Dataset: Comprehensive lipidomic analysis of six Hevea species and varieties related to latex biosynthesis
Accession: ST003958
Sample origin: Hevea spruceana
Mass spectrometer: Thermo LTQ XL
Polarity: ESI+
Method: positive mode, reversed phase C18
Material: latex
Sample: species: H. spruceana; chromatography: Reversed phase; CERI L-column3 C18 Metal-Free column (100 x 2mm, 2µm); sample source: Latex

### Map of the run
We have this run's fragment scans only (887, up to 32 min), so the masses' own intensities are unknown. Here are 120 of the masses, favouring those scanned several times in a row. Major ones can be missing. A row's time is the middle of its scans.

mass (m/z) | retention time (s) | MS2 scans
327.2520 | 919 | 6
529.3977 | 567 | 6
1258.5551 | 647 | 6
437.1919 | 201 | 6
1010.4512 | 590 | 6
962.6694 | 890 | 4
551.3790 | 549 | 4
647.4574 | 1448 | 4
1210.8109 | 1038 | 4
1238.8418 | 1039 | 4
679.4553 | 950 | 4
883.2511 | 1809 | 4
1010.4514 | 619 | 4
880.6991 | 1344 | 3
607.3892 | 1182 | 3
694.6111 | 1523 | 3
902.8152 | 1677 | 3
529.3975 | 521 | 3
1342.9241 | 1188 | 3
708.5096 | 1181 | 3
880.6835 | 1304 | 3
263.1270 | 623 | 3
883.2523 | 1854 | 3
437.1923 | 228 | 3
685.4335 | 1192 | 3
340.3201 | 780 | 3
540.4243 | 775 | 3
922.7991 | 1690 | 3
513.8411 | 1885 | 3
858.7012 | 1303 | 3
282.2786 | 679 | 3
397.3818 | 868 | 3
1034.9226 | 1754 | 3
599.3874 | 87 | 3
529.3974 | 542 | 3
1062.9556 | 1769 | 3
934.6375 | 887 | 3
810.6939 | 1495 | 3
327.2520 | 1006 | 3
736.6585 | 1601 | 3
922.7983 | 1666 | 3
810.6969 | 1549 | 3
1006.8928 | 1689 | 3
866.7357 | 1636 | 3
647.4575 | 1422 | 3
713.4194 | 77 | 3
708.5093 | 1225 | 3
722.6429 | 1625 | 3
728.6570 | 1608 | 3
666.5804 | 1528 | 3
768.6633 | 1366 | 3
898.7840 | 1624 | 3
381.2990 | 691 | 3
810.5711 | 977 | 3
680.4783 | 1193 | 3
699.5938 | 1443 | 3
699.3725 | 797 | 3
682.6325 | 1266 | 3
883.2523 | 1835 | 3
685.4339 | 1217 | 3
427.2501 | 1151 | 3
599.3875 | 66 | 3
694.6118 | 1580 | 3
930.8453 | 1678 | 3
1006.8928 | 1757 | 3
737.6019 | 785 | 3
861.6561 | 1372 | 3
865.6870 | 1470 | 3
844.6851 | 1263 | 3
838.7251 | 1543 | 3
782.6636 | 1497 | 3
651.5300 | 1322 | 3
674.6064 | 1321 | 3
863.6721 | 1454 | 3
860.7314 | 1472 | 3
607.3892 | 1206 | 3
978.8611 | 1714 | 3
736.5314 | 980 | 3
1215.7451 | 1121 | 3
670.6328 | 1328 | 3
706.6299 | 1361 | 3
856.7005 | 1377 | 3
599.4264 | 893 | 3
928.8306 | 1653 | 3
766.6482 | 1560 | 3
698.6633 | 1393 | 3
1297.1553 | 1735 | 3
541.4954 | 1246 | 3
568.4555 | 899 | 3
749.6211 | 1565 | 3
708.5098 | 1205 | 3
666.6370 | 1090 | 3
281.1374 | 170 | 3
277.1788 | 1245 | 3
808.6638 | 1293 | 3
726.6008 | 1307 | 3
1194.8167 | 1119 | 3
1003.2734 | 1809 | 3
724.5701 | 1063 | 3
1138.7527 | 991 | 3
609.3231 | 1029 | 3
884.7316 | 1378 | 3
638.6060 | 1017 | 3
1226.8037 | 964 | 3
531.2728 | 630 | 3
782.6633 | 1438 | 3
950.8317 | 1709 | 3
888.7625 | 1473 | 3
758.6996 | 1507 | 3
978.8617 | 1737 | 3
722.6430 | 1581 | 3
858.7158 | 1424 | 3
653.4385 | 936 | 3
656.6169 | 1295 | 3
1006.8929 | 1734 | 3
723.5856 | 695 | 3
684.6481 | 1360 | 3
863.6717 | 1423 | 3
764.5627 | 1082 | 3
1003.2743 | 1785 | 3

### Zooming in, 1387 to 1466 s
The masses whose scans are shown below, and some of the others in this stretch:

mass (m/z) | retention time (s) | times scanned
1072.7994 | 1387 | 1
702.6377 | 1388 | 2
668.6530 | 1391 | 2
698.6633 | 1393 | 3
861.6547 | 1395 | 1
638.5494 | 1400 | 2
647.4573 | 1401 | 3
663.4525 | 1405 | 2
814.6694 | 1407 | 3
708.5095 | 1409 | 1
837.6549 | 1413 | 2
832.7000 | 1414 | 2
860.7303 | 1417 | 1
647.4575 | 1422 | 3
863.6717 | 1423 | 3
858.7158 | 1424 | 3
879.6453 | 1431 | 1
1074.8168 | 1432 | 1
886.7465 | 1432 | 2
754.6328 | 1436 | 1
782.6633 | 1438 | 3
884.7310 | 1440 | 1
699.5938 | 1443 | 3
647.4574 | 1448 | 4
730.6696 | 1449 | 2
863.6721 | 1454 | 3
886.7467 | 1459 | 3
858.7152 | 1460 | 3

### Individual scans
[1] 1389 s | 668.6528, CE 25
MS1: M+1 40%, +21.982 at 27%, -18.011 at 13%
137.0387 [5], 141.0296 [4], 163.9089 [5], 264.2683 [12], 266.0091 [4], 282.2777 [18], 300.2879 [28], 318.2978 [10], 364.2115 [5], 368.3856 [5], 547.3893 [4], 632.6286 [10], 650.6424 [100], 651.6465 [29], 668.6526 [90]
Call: Likely the lipid Cer 42:0;O3 (C42H85NO4, [M+H]+).
Assigned peaks:
- 282.2777 C18H36NO+
- 300.2879 C18H38NO2+
- 318.2978 C18H40NO3+
- 650.6424 C42H84NO3+ (loss of H2O)
- 668.6526 precursor

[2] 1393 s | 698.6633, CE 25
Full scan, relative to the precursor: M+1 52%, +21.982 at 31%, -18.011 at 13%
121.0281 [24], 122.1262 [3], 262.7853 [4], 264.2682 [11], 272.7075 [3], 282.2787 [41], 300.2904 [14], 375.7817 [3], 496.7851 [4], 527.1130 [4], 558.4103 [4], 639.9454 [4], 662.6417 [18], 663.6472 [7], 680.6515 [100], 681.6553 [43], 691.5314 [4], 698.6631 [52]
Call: Likely the lipid Cer 43:0;O4 (C43H87NO5, [M+H]+). A better scan would help confirm this.
Assigned peaks:
- 121.0281 C7H5O2+
- 264.2682 C18H34N+
- 662.6417 C43H84NO3+ (loss of 2 H2O)
- 680.6515 C43H86NO4+ (loss of H2O)
- 698.6631 precursor

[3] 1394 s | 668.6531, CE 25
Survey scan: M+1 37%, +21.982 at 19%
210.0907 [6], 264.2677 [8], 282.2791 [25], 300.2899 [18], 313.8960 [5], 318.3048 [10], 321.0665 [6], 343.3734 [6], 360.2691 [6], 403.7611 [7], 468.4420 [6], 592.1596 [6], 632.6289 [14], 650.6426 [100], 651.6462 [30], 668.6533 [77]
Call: Likely the lipid Cer 42:0;O3 (C42H85NO4, [M+H]+).
Assigned peaks:
- 264.2677 C18H34N+
- 632.6289 C42H82NO2+ (loss of 2 H2O)
- 650.6426 C42H84NO3+ (loss of H2O)
- 668.6533 precursor

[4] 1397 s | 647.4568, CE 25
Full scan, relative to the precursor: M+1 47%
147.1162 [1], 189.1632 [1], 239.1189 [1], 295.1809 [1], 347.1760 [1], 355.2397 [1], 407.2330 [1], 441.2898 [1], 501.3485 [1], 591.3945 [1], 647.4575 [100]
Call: C42H64O3P+; most likely C42H63O3P as [M+H]+. No structure assigned. Class: Benzene and substituted derivatives.
Assigned peaks:
- 147.1162 C11H15+
- 189.1632 C14H21+
- 347.1760 C20H28O3P+
- 355.2397 C27H31+
- 591.3945 C38H56O3P+ (loss of C4H8)
- 647.4575 precursor

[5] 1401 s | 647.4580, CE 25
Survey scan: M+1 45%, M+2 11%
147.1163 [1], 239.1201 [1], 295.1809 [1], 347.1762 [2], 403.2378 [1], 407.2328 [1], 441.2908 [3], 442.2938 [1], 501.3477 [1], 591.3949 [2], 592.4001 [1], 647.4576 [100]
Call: C42H64O3P+; most likely C42H63O3P as [M+H]+. No structure assigned. Class: Benzene and substituted derivatives.
Assigned peaks:
- 147.1163 C11H15+
- 347.1762 C20H28O3P+
- 403.2378 C24H36O3P+
- 501.3477 C31H50O3P+
- 591.3949 C38H56O3P+ (loss of C4H8)
- 647.4576 precursor

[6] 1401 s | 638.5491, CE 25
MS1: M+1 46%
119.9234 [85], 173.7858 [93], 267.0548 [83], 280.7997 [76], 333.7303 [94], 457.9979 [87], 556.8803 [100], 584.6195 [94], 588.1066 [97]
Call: Reads as inorganic or metal-containing ion.

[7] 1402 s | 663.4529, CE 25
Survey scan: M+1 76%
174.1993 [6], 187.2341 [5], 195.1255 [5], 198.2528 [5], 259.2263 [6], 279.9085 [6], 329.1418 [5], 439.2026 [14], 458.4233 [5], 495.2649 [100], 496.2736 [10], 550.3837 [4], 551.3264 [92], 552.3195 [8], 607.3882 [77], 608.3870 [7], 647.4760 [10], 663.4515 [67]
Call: [M+H]+ of C42H63O4P; best candidate, uncertain: Tris(2,4-di-tert-butylphenyl)phosphate, CC(C)(C)c1ccc(OP(=O)(Oc2ccc(C(C)(C)C)cc2C(C)(C)C)Oc2ccc(C(C)(C)C)cc2C(C)(C)C)c(C(C)(C)C)c1. Class: Organic phosphoric acids and derivatives.
Ranked candidates for C42H63O4P [M+H]+:
- Tris(2,4-di-tert-butylphenyl)phosphate, CC(C)(C)c1ccc(OP(=O)(Oc2ccc(C(C)(C)C)cc2C(C)(C)C)Oc2ccc(C(C)(C)C)cc2C(C)(C)C)c(C(C)(C)C)c1 (58%)
- something else (42%)
Assigned peaks:
- 495.2649 C30H40O4P+
- 551.3264 C34H48O4P+
- 607.3882 C38H56O4P+ (loss of C4H8)
- 663.4515 precursor

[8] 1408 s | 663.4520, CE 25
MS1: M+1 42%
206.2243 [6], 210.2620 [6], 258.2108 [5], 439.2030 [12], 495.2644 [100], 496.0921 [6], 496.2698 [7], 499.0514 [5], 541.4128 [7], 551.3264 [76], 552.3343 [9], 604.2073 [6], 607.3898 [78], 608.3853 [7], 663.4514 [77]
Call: [M+H]+ of C42H63O4P; best candidate, uncertain: Tris(2,4-di-tert-butylphenyl)phosphate, CC(C)(C)c1ccc(OP(=O)(Oc2ccc(C(C)(C)C)cc2C(C)(C)C)Oc2ccc(C(C)(C)C)cc2C(C)(C)C)c(C(C)(C)C)c1. Class: Organic phosphoric acids and derivatives.
Ranked candidates for C42H63O4P [M+H]+:
- Tris(2,4-di-tert-butylphenyl)phosphate, CC(C)(C)c1ccc(OP(=O)(Oc2ccc(C(C)(C)C)cc2C(C)(C)C)Oc2ccc(C(C)(C)C)cc2C(C)(C)C)c(C(C)(C)C)c1 (58%)
- something else (42%)
Assigned peaks:
- 495.2644 C30H40O4P+
- 551.3264 C34H48O4P+
- 607.3898 C38H56O4P+ (loss of C4H8)
- 663.4514 precursor

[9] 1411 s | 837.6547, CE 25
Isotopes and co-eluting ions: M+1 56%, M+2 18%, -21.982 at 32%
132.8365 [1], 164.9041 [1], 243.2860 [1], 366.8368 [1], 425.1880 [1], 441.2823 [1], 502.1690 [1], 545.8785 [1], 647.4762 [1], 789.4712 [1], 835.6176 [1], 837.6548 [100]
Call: Best ion formula, uncertain: C51H90NaO7+. Another ion of the same compound would help confirm this.

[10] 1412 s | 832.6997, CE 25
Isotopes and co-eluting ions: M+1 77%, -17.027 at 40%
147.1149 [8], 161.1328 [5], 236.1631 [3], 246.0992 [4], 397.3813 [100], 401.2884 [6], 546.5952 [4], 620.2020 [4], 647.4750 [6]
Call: [M+NH4]+ of C51H90O7: Sitoindoside I, CCCCCCCCCCCCCCCC(=O)OCC1OC(OC2CCC3(C)C(=CCC4C3CCC3(C)C(C(C)CCC(CC)C(C)C)CCC43)C2)C(O)C(O)C1O, or an isomer much like it. Class: Steroids and steroid derivatives.
Ranked candidates for C51H90O7 [M+NH4]+:
- Sitoindoside I, CCCCCCCCCCCCCCCC(=O)OCC1OC(OC2CCC3(C)C(=CCC4C3CCC3(C)C(C(C)CCC(CC)C(C)C)CCC43)C2)C(O)C(O)C1O (15%)
- CCC(CCC(C)C1CCC2C3CC=C4CC(OC5OC(COC(=O)CCCCCCCCCCCCC(C)C)C(O)C(O)C5O)CCC4(C)C3CCC12C)C(C)C (7%)
- CCCCCCCCCCCCCCCC(=O)OC1C(CO)OC(OC2CCC3(C)C(=CCC4C3CCC3(C)C(C(C)CCC(CC)C(C)C)CCC43)C2)C(O)C1O (4%)
- CCCCCCCCCCCCCCCC(=O)OC1C(O)C(CO)OC(OC2CCC3(C)C(=CCC4C3CCC3(C)C(C(C)CCC(CC)C(C)C)CCC43)C2)C1O (3%)
- something else (71%)
Assigned peaks:
- 397.3813 C29H49+
- 401.2884 C22H41O6+
- 546.5952 C38H76N+

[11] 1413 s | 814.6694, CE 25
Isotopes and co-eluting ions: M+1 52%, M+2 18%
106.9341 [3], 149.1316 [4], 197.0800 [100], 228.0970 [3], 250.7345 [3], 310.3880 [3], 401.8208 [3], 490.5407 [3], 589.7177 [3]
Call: Best ion formula, uncertain: C54H88NO4+.
Ranked candidates for C54H84O4 [M+NH4]+:
- ubiquinol-9, COc1c(O)c(C)c(CC=C(C)CCC=C(C)CCC=C(C)CCC=C(C)CCC=C(C)CCC=C(C)CCC=C(C)CCC=C(C)CCC=C(C)C)c(O)c1OC (10%)
- something else (90%)
Assigned peaks:
- 149.1316 C11H17+
- 197.0800 C10H13O4+

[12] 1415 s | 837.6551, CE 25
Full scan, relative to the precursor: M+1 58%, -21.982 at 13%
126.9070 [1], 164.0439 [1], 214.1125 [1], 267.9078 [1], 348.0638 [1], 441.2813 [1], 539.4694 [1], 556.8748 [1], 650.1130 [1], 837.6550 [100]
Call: Elutes with scan 10, and together they fit one molecule, C51H90O7, as [M+NH4]+ there and [M+Na]+ here. So this ion is probably C51H90NaO7+.

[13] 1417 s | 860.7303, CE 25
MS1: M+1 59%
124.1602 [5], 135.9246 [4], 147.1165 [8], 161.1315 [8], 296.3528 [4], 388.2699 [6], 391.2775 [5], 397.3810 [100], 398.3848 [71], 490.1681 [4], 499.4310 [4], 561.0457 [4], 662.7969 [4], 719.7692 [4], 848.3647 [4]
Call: C53H98NO7+; most likely C53H94O7 as [M+NH4]+. No structure assigned. Class: Steroids and steroid derivatives.
Assigned peaks:
- 147.1165 C11H15+
- 161.1315 C12H17+
- 397.3810 C29H49+

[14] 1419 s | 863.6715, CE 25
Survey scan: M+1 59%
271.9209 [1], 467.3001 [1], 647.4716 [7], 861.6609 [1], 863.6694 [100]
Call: The ion is C53H92NaO7+. Another ion of the same compound would help confirm this.

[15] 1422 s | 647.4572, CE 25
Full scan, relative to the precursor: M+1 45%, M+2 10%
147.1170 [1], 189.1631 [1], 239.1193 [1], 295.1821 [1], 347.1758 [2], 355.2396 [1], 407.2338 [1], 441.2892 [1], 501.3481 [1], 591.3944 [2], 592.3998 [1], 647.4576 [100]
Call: C42H64O3P+; most likely C42H63O3P as [M+H]+. No structure assigned. Class: Benzene and substituted derivatives.
Assigned peaks:
- 147.1170 C11H15+
- 189.1631 C14H21+
- 347.1758 C20H28O3P+
- 355.2396 C27H31+
- 501.3481 C31H50O3P+
- 591.3944 C38H56O3P+ (loss of C4H8)
- 647.4576 precursor

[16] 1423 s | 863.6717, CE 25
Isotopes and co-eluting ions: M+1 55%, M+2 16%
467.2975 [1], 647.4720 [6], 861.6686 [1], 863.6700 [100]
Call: The ion is C53H92NaO7+. Another ion of the same compound would help confirm this.

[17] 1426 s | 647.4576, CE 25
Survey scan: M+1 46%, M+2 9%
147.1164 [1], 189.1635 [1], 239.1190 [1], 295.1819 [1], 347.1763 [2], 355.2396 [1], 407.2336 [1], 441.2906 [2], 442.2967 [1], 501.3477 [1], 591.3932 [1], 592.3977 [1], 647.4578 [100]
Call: C42H64O3P+; most likely C42H63O3P as [M+H]+. No structure assigned. Class: Benzene and substituted derivatives.
Assigned peaks:
- 147.1164 C11H15+
- 189.1635 C14H21+
- 347.1763 C20H28O3P+
- 355.2396 C27H31+
- 501.3477 C31H50O3P+
- 591.3932 C38H56O3P+ (loss of C4H8)
- 647.4578 precursor

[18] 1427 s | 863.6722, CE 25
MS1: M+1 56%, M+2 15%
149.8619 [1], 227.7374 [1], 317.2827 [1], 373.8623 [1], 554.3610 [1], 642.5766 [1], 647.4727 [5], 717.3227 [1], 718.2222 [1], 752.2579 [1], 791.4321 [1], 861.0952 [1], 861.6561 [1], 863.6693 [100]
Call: The ion is C53H92NaO7+. Another ion of the same compound would help confirm this.

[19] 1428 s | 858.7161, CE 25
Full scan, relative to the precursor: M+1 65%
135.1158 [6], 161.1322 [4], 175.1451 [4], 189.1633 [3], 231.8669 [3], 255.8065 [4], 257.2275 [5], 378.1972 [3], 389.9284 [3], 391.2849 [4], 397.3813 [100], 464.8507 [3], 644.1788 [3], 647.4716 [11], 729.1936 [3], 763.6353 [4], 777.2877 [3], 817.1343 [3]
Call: [M+NH4]+ of C53H92O7; probably Sitoindoside II, CCCCCCCCC=CCCCCCCCC(=O)OCC1OC(OC2CCC3(C)C(=CCC4C3CCC3(C)C(C(C)CCC(CC)C(C)C)CCC43)C2)C(O)C(O)C1O or a near isomer. Class: Steroids and steroid derivatives.
Ranked candidates for C53H92O7 [M+NH4]+:
- Sitoindoside II, CCCCCCCCC=CCCCCCCCC(=O)OCC1OC(OC2CCC3(C)C(=CCC4C3CCC3(C)C(C(C)CCC(CC)C(C)C)CCC43)C2)C(O)C(O)C1O (44%)
- CCCCCCCCCC=CCCCCCCCC(=O)OCC1OC(OC2CCC3(C)C(=CCC4C3CCC3(C)C(C(C)CCC(C)C(C)C)CCC43)C2)C(O)C(O)C1O (6%)
- something else (50%)
Assigned peaks:
- 135.1158 C10H15+
- 161.1322 C12H17+
- 397.3813 C29H49+
- 647.4716 C38H65NO7+•

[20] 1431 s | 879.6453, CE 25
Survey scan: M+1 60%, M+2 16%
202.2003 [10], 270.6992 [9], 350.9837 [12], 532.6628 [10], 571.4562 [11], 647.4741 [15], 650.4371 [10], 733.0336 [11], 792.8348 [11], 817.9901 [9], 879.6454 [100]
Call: Best ion formula, uncertain: C53H92KO7+. Another ion of the same compound would help confirm this.

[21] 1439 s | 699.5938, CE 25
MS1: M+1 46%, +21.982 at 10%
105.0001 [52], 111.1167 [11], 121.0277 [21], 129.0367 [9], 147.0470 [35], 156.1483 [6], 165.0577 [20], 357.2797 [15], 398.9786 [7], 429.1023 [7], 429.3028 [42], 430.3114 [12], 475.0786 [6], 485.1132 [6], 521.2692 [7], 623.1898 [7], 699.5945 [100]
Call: By mass alone: 156.1483 C8H18N3+, 111.1167 C8H15+. Formula: undetermined. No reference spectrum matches.

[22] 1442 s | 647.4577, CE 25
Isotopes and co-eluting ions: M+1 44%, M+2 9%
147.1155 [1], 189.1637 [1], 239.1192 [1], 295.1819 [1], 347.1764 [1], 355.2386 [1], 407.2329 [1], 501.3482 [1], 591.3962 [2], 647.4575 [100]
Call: C42H64O3P+; most likely C42H63O3P as [M+H]+. No structure assigned. Class: Benzene and substituted derivatives.
Assigned peaks:
- 147.1155 C11H15+
- 189.1637 C14H21+
- 347.1764 C20H28O3P+
- 355.2386 C20H36O3P+
- 501.3482 C31H50O3P+
- 647.4575 precursor

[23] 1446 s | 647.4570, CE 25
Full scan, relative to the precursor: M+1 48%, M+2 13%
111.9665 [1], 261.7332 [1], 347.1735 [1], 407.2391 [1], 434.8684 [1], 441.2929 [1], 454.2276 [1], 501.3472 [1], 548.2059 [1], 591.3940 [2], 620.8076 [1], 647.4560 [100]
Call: [M+H]+ of C42H63O3P; best candidate, uncertain: Irgafos 168, CC(C)(C)c1ccc(OP(Oc2ccc(C(C)(C)C)cc2C(C)(C)C)Oc2ccc(C(C)(C)C)cc2C(C)(C)C)c(C(C)(C)C)c1.

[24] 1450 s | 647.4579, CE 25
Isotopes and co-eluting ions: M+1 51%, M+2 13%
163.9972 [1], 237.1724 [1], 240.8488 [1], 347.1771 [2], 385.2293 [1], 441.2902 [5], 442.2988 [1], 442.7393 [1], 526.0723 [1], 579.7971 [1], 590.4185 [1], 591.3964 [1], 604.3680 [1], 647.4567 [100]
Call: Best ion formula, uncertain: C42H64O3P+. A better scan would help confirm this.

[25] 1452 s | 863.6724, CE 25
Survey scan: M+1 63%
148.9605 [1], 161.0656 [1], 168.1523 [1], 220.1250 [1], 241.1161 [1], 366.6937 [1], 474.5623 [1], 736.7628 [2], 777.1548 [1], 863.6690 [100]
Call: Best ion formula, uncertain: C53H92NaO7+. Another ion of the same compound would help confirm this.

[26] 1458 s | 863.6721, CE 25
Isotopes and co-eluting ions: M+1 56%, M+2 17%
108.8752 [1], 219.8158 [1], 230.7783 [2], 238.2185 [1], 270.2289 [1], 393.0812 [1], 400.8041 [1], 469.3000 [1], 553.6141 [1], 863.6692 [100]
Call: Best ion formula, uncertain: C53H92NaO7+. Another ion of the same compound would help confirm this.

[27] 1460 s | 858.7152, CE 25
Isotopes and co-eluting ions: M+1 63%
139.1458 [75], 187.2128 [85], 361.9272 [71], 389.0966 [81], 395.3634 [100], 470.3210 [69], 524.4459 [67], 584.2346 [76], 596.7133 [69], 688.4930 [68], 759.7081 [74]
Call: Best ion formula, uncertain: C53H96NO7+. A better scan would help confirm this. Some main peaks are unassigned, so the spectrum may be mixed.

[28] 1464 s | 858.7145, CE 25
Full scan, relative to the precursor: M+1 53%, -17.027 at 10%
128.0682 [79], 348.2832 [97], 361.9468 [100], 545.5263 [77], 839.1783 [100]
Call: Best ion formula, uncertain: C53H96NO7+. A better scan would help confirm this.

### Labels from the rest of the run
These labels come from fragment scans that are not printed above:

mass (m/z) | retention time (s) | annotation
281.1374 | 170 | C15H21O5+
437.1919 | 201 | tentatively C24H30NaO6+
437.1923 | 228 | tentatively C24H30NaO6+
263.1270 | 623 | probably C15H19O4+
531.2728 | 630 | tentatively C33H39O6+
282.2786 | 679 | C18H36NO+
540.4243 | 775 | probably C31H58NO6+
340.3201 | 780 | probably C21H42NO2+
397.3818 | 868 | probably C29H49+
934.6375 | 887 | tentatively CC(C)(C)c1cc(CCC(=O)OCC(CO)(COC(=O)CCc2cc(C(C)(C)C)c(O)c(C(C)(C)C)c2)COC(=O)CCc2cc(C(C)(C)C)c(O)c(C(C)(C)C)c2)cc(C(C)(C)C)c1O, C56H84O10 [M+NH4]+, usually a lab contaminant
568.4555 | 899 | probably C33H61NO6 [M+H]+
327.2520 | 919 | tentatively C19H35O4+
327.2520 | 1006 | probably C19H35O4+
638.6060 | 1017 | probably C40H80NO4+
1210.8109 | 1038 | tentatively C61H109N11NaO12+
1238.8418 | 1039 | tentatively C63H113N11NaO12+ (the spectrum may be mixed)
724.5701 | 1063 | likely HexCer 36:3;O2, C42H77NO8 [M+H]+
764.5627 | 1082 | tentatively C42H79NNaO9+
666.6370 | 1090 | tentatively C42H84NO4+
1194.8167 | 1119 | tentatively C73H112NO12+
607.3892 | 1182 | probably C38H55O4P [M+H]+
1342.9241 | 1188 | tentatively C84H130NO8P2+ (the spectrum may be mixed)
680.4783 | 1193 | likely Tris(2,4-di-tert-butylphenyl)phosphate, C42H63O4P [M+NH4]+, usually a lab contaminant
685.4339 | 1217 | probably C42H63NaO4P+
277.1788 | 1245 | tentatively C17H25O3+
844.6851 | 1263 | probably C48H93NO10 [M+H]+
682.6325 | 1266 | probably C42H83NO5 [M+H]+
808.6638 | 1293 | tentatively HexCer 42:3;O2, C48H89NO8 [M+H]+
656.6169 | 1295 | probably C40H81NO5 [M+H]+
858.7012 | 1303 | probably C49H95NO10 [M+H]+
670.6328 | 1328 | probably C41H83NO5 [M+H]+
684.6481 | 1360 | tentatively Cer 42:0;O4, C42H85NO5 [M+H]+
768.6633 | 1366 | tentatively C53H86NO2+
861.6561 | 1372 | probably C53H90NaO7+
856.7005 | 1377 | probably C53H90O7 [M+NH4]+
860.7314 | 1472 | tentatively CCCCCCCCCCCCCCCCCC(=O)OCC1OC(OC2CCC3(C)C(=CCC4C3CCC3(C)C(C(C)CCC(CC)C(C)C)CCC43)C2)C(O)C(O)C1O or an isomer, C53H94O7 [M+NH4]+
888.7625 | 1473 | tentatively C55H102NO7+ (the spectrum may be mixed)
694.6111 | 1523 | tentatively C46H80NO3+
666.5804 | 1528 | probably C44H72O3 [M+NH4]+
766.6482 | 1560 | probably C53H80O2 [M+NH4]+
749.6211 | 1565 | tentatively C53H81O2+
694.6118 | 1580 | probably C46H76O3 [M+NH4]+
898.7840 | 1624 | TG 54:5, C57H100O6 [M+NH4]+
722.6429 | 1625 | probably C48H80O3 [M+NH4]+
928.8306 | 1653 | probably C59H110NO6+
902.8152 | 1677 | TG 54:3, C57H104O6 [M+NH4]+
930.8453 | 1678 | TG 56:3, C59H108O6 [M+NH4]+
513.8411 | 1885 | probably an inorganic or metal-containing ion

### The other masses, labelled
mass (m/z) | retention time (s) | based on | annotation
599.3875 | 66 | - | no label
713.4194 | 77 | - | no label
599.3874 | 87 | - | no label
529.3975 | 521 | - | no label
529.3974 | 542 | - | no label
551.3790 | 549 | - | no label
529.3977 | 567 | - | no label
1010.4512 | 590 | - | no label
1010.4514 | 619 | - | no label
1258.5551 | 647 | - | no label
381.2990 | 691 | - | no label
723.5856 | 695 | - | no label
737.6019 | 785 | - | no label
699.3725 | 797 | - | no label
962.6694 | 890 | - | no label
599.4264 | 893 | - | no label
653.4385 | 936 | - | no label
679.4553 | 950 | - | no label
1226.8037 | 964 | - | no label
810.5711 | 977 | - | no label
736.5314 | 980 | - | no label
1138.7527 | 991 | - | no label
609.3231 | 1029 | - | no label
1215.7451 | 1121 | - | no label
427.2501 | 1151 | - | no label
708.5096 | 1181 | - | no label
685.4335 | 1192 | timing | probably [M+Na]+ of the molecule that gives 680.4783 (likely Tris(2,4-di-tert-butylphenyl)phosphate), usually a lab contaminant
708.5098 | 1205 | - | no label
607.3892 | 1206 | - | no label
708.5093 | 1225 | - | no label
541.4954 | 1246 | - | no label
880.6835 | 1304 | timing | probably [M+Na]+ of the molecule that gives 858.7012 (C49H95NO10)
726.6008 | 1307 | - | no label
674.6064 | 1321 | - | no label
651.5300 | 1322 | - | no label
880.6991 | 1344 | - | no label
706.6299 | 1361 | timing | probably [M+Na]+ of the molecule that gives 684.6481 (tentatively Cer 42:0;O4)
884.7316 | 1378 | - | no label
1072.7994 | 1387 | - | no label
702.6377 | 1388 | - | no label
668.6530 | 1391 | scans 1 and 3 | likely Cer 42:0;O3, C42H85NO4 [M+H]+
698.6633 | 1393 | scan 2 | likely Cer 43:0;O4, C43H87NO5 [M+H]+
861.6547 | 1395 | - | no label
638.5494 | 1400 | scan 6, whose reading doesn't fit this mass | no label
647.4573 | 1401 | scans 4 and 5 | probably C42H63O3P [M+H]+
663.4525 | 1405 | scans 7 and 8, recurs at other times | tentatively Tris(2,4-di-tert-butylphenyl)phosphate, C42H63O4P [M+H]+, usually a lab contaminant (perhaps background, or a peak's tail)
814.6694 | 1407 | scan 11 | tentatively C54H88NO4+
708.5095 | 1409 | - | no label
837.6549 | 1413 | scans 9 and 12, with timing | probably [M+Na]+ of the molecule that gives 832.7000 (Sitoindoside I or an isomer)
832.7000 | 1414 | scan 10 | Sitoindoside I or an isomer, C51H90O7 [M+NH4]+
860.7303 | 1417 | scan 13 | probably C53H94O7 [M+NH4]+
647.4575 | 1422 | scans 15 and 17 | probably C42H63O3P [M+H]+
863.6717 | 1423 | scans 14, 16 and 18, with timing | probably [M+Na]+ of the molecule that gives 858.7158 (likely Sitoindoside II or an isomer)
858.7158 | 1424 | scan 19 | likely Sitoindoside II or an isomer, C53H92O7 [M+NH4]+
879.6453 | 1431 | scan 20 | tentatively C53H92KO7+
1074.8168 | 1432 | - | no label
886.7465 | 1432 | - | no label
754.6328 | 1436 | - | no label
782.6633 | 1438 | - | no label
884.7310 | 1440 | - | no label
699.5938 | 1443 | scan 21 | no label
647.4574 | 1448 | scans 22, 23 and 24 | tentatively Irgafos 168, C42H63O3P [M+H]+, usually a lab contaminant
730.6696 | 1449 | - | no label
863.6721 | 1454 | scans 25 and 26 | tentatively C53H92NaO7+
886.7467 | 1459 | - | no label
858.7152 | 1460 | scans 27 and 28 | tentatively C53H96NO7+ (the spectrum may be mixed)
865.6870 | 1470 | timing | probably [M+Na]+ of the molecule that gives 860.7314 (C53H94O7)
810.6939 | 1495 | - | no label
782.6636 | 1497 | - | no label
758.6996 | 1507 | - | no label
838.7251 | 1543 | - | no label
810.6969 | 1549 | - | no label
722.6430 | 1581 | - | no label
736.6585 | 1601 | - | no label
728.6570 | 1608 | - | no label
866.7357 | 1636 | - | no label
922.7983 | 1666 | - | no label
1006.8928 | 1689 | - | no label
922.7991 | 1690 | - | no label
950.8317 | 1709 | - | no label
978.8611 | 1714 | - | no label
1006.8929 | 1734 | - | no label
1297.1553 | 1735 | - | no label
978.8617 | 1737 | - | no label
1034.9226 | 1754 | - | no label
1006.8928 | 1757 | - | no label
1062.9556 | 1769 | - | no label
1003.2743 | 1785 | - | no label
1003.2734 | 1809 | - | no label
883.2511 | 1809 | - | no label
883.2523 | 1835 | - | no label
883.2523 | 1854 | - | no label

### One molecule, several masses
- At 1193 s, 2 masses probably come from one molecule, likely Tris(2,4-di-tert-butylphenyl)phosphate (C42H63O4P), usually a lab contaminant: 680.4783 [M+NH4]+ and 685.4335 [M+Na]+.
- At 1303 s, 2 masses probably come from one molecule, C49H95NO10: 858.7012 [M+H]+ and 880.6835 [M+Na]+.
- At 1360 s, 2 masses probably come from one molecule, tentatively Cer 42:0;O4 (C42H85NO5): 684.6481 [M+H]+ and 706.6299 [M+Na]+.
- At 1414 s, 2 masses probably come from one molecule, Sitoindoside I or an isomer (C51H90O7): 832.7000 [M+NH4]+ and 837.6549 [M+Na]+.
- At 1424 s, 2 masses probably come from one molecule, likely Sitoindoside II or an isomer (C53H92O7): 858.7158 [M+NH4]+ and 863.6717 [M+Na]+.
- At 1472 s, 2 masses probably come from one molecule, tentatively CCCCCCCCCCCCCCCCCC(=O)OCC1OC(OC2CCC3(C)C(=CCC4C3CCC3(C)C(C(C)CCC(CC)C(C)C)CCC43)C2)C(O)C(O)C1O or an isomer (C53H94O7): 860.7314 [M+NH4]+ and 865.6870 [M+Na]+.